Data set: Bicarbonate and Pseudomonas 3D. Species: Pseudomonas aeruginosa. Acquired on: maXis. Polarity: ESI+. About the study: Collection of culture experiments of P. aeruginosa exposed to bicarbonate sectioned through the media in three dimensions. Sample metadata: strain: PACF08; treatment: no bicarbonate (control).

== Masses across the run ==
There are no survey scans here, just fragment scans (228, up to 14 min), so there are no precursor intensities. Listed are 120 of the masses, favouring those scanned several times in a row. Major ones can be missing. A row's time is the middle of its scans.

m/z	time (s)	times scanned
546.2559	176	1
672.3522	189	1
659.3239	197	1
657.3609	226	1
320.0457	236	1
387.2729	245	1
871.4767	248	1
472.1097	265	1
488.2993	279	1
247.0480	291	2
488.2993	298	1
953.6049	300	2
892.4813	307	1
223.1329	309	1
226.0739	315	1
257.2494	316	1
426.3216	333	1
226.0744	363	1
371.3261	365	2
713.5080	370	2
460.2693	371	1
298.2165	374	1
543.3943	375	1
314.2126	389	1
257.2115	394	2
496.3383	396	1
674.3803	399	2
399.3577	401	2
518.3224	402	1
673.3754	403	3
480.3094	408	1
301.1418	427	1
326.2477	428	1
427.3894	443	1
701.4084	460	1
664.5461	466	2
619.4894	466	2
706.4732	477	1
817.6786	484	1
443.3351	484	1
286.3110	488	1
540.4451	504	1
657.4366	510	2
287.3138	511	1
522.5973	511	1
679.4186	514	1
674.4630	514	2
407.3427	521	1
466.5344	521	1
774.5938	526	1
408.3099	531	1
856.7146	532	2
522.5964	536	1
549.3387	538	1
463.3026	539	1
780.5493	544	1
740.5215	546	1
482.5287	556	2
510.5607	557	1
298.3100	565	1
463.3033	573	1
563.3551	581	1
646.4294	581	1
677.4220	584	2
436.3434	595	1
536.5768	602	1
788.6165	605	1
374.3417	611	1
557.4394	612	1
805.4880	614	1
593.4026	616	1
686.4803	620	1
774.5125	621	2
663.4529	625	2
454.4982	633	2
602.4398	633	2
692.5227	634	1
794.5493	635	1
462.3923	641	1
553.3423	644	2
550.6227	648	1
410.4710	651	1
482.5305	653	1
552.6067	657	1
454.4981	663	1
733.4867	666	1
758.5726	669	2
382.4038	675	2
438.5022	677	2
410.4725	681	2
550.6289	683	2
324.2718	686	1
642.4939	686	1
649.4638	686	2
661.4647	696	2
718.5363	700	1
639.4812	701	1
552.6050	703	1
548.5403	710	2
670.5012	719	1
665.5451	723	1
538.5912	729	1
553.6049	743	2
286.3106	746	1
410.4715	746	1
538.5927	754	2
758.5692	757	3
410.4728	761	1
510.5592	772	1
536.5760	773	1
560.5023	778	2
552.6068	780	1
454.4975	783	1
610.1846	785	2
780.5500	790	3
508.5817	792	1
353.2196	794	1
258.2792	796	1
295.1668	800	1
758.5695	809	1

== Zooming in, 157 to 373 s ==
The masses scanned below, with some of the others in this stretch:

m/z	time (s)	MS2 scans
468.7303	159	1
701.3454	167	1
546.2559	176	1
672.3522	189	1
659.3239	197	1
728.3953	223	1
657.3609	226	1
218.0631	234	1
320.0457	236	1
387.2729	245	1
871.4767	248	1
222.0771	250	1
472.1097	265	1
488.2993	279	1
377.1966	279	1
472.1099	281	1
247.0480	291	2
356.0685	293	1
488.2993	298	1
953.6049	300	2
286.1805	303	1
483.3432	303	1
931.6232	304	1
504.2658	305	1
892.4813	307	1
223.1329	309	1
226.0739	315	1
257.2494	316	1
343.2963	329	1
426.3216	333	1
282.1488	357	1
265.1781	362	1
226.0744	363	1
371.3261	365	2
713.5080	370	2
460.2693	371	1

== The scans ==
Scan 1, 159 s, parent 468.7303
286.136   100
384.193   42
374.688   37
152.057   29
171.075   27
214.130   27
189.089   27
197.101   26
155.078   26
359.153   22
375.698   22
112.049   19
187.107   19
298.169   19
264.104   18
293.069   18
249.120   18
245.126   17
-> Low-mass fragments fit 112.049 C4H6N3O+. No confident formula. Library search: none.

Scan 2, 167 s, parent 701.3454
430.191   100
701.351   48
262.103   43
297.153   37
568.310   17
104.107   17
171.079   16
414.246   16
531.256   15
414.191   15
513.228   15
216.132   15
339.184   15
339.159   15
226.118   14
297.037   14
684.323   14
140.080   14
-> Low-mass fragments fit 104.107 C5H14NO+. Often a marker: 104.107 (choline); isomers are possible. Ranked ion formulas (unconfirmed): C44H44F3N4O+, score 0.41. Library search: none.

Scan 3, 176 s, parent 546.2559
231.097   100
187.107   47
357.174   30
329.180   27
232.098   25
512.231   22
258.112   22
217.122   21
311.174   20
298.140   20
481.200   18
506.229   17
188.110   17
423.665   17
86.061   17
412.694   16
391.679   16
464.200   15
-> Low-mass fragments fit 86.061 C4H8NO+. No confident formula. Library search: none.

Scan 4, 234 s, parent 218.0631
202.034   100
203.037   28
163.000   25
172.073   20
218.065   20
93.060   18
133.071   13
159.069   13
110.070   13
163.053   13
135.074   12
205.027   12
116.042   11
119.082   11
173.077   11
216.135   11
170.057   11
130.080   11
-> Best ion formula, uncertain: C12H12NOS+. Some main peaks are unassigned, so the spectrum may be mixed.

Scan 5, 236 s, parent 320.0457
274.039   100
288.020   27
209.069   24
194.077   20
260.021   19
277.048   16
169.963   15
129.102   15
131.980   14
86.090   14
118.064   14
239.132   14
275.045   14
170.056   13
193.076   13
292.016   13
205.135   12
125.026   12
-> Best ion formula, uncertain: C13H16Cl2NO4+. Confidence 0.55.
Peak formulas, by exact mass:
  292.016 = C11H12Cl2NO4+ (loss of C2H4)
  288.020 = C12H12Cl2NO3+ (loss of CH4O)
  274.039 = C12H14Cl2NO2+ (loss of CH2O2)
  209.069 = C10H11NO4+•
  193.076 = C12H14Cl+
  170.056 = C5H13ClNO3+
  118.064 = C8H8N+

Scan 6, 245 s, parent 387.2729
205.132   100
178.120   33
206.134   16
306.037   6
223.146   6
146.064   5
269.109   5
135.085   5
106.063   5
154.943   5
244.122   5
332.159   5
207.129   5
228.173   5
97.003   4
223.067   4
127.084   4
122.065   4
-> The ion is C20H36N4NaO2+. A better scan would help confirm this. Confidence 0.95.
Peak formulas, by exact mass:
  178.120 = C9H17NNaO+
  127.084 = C4H12N2NaO+
  106.063 = C5H9NNa+
  97.003 = C3HN2O2+

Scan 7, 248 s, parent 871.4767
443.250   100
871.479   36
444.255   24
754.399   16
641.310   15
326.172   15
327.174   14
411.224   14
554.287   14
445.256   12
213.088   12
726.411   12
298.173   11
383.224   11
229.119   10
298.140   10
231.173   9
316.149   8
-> No confident formula. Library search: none.

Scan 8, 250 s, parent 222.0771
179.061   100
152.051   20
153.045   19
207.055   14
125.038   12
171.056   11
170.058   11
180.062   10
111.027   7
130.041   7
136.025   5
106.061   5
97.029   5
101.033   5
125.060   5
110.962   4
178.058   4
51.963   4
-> No confident formula. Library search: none.

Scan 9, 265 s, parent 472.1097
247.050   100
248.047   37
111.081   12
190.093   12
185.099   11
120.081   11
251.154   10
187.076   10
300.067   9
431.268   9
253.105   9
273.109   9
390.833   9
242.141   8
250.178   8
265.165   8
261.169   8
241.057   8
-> Low-mass fragments fit 120.081 C8H10N+, 111.081 C7H11O+. No confident formula. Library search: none.

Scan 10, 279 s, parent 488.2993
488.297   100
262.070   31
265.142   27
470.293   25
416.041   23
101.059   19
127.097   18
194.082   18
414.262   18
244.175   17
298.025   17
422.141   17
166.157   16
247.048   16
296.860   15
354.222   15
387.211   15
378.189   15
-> Best ion formula, uncertain: C26H43NNaO6+. A better scan would help confirm this.

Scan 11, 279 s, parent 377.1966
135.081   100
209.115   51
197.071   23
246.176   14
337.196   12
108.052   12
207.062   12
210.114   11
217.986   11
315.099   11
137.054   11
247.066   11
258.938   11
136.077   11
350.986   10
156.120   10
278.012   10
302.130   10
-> Likely Bisphenol A bis(2,3-dihydroxypropyl) ether, CC(C)(c1ccc(OCC(O)CO)cc1)c1ccc(OCC(O)CO)cc1 (C21H28O6, [M+H]+). Some main peaks are unassigned, so the spectrum may be mixed.

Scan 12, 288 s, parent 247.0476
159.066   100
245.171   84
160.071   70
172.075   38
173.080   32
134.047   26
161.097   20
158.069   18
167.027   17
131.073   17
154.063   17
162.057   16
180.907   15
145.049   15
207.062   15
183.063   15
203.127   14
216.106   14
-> The ion is C13H8N2NaO2+. Another ion of the same compound would help confirm this. Some main peaks are unassigned, so the spectrum may be mixed.

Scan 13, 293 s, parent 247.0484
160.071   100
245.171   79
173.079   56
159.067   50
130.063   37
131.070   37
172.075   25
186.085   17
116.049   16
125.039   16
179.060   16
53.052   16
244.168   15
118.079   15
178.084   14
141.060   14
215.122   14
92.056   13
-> Best ion formula, uncertain: C13H8N2NaO2+. Another ion of the same compound would help confirm this. Some main peaks are unassigned, so the spectrum may be mixed.

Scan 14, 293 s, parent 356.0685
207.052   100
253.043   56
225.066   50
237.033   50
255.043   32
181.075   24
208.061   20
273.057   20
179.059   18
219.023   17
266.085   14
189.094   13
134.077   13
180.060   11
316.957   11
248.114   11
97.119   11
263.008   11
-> Best ion formula, uncertain: C17H14N3O4S+. Confidence 0.61.
Peak formulas, by exact mass:
  273.057 = C15H13O3S+ (loss of C2HN3O)
  253.043 = C14H9N2OS+
  237.033 = C10H9N2O3S+
  225.066 = C13H9N2O2+
  219.023 = C10H7N2O2S+
  208.061 = C10H10NO4+
  207.052 = C10H9NO4+•
  181.075 = C12H9N2+
  179.059 = C12H7N2+
Possible structures for C17H13N3O4S [M+H]+ (probability):
  O=C(O)CNC(=O)CSC(=O)c1cccc2nc3ccccc3nc12 (in silico): 0.20
  other: 0.80

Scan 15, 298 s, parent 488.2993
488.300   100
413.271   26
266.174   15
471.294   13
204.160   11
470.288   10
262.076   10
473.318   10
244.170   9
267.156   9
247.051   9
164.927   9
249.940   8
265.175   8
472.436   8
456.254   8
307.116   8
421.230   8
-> Best ion formula, uncertain: C26H43NNaO6+. A better scan would help confirm this.

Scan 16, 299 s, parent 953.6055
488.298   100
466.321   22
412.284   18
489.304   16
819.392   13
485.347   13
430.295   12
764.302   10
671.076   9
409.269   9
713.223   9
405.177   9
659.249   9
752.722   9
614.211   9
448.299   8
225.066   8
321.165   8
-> Best ion formula, uncertain: C52H86N2NaO12+. Confidence 0.86.

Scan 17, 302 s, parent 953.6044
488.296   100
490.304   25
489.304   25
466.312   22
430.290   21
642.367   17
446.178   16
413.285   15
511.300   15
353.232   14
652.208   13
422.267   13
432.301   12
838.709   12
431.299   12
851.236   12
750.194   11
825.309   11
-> Best ion formula, uncertain: C52H86N2NaO12+. Confidence 0.57.
Peak formulas, by exact mass:
  642.367 = C36H52NO9+
  430.290 = C24H41NNaO4+

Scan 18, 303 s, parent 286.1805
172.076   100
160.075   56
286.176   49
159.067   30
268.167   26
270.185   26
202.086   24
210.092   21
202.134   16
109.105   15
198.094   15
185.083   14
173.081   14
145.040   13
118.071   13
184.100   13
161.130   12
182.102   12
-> C18H24NO2+; most likely C18H23NO2 as [M+H]+. No structure assigned.

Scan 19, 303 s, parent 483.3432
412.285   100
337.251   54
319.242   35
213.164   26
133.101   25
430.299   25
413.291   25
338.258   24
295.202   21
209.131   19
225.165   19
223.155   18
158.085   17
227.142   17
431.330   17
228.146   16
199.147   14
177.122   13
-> [M+NH4]+ of C26H43NO6: glycocholic acid, CC(CCC(=O)NCC(=O)O)C1CCC2C3C(O)CC4CC(O)CCC4(C)C3CC(O)C12C, or an isomer much like it. Confidence 0.96. Likely class: Steroids and steroid derivatives.
Peak formulas, by exact mass:
  413.291 = C23H41O6+ (loss of C3H6N2)
  412.285 = C26H38NO3+
  337.251 = C24H33O+
  319.242 = C24H31+
  295.202 = C16H27N2O3+
  227.142 = C16H19O+
  225.165 = C17H21+
  223.155 = C13H21NO2+•
  213.164 = C16H21+
  209.131 = C16H17+
  199.147 = C15H19+
  177.122 = C7H17N2O3+
  158.085 = C10H10N2+•
  133.101 = C10H13+
Possible structures for C26H43NO6 [M+NH4]+ (probability):
  glycocholic acid, CC(CCC(=O)NCC(=O)O)C1CCC2C3C(O)CC4CC(O)CCC4(C)C3CC(O)C12C: 0.45
  CC(CCC(=O)NCC(=O)O)C1CCC2C3(O)CCC4CC(O)CCC4(C)C3CC(O)C12C: 0.09
  glycohyocholic acid, CC(CCC(=O)NCC(=O)O)C1CCC2C3C(O)C(O)C4CC(O)CCC4(C)C3CCC12C: 0.05
  CC(CCC(=O)NCC(=O)O)C1CCC2C3CC(O)C4C(O)CCCC4(C)C3CC(O)C12C: 0.04
  CC(CCC(=O)NCC(=O)O)C1CCC2C3CC(O)C4CC(O)CCC4(C)C3CC(O)C12C: 0.04
  other: 0.33

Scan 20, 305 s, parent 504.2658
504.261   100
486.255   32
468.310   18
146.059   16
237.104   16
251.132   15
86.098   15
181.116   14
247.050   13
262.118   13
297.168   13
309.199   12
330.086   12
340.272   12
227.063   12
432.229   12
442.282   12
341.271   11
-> Mass differences fit H2O to 486.255. No confident formula. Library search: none.

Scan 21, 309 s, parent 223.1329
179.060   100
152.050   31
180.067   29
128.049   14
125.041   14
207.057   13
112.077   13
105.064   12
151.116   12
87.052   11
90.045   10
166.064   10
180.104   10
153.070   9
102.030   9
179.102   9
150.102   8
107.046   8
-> Best ion formula, uncertain: C13H19O3+. Some main peaks are unassigned, so the spectrum may be mixed.

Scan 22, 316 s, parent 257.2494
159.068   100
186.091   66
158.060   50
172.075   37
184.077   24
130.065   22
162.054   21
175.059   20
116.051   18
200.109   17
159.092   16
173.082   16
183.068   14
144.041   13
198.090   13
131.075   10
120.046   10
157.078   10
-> No confident formula. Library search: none.

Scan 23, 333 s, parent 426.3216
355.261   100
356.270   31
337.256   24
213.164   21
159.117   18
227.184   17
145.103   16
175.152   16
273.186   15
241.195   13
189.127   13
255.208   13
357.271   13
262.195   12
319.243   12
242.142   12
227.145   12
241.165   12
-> Likely cholic acid, CC(CCC(=O)O)C1CCC2C3C(O)CC4CC(O)CCC4(C)C3CC(O)C12C or a close isomer (C24H40O5, [M+NH4]+).

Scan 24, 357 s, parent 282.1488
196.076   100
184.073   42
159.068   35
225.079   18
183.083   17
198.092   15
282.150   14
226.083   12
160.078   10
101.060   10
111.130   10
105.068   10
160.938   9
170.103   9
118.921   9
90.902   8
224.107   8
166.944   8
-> Low-mass fragments fit 101.060 C5H9O2+. No confident formula. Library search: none.

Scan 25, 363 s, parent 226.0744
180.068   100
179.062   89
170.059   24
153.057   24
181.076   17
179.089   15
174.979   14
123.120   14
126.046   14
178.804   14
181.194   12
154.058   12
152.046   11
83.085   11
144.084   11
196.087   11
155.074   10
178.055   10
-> Mass differences fit CH2O2 to 180.068. Low-mass fragments fit 83.085 C6H11+. Ranked ion formulas (unconfirmed): C7H16NO5S+, score 0.14. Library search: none.

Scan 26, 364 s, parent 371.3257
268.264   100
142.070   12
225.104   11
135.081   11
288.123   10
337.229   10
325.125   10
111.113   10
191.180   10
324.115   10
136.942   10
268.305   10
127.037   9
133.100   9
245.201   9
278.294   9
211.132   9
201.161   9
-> The ion is C21H43N2O3+. A better scan would help confirm this. Confidence 0.97.
Peak formulas, by exact mass:
  268.264 = C17H34NO+
  201.161 = C10H21N2O2+
  191.180 = C14H23+
  135.081 = C9H11O+
  133.100 = C10H13+

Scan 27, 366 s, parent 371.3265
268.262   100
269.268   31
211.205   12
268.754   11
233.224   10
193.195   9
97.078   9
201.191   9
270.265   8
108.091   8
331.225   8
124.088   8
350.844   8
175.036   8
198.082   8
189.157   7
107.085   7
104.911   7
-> The ion is C21H43N2O3+. A better scan would help confirm this. Confidence 0.97.
Peak formulas, by exact mass:
  268.262 = C17H34NO+
  233.224 = C12H29N2O2+
  211.205 = C14H27O+
  193.195 = C14H25+
  107.085 = C8H11+

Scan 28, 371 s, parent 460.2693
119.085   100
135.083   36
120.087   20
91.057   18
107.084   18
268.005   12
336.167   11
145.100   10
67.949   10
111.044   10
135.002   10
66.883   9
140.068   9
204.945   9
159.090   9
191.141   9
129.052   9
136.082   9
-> The ion is C26H38NO6+.

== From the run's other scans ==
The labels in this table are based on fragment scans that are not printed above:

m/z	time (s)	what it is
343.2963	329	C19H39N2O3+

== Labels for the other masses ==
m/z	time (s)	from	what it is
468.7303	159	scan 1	unlabelled
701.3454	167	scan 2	unlabelled
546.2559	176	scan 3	unlabelled
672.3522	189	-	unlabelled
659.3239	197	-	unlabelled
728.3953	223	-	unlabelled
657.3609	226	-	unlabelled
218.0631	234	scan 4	tentatively C12H12NOS+ (the spectrum may be mixed)
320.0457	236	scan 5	tentatively C13H16Cl2NO4+
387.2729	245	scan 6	probably C20H36N4NaO2+
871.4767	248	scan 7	unlabelled
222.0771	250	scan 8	unlabelled
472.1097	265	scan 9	unlabelled
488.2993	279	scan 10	tentatively C26H43NNaO6+
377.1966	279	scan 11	likely Bisphenol A bis(2,3-dihydroxypropyl) ether, C21H28O6 [M+H]+ (the spectrum may be mixed), usually a lab contaminant
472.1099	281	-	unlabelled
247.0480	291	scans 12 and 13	probably C13H8N2NaO2+ (the spectrum may be mixed)
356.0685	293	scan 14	tentatively C17H14N3O4S+
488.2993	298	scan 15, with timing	probably [M+Na]+ of the molecule that gives 483.3432 (glycocholic acid or an isomer)
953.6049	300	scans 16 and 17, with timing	probably [2M+Na]+ of the molecule that gives 483.3432 (glycocholic acid or an isomer)
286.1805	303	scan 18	probably C18H23NO2 [M+H]+
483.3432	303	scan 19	glycocholic acid or an isomer, C26H43NO6 [M+NH4]+
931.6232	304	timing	probably [2M+H]+ of the molecule that gives 483.3432 (glycocholic acid or an isomer)
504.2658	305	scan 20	unlabelled
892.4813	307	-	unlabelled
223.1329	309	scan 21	tentatively C13H19O3+ (the spectrum may be mixed)
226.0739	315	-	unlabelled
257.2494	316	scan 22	unlabelled
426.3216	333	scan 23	likely cholic acid or an isomer, C24H40O5 [M+NH4]+
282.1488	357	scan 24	unlabelled
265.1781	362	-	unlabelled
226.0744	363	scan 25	unlabelled
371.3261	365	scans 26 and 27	probably C21H43N2O3+
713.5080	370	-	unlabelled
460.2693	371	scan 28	probably C26H38NO6+

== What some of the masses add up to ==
- At 303 s, 4 masses probably come from one molecule, glycocholic acid or an isomer (C26H43NO6): 483.3432 [M+NH4]+, 488.2993 [M+Na]+, 931.6232 [2M+H]+ and 953.6049 [2M+Na]+.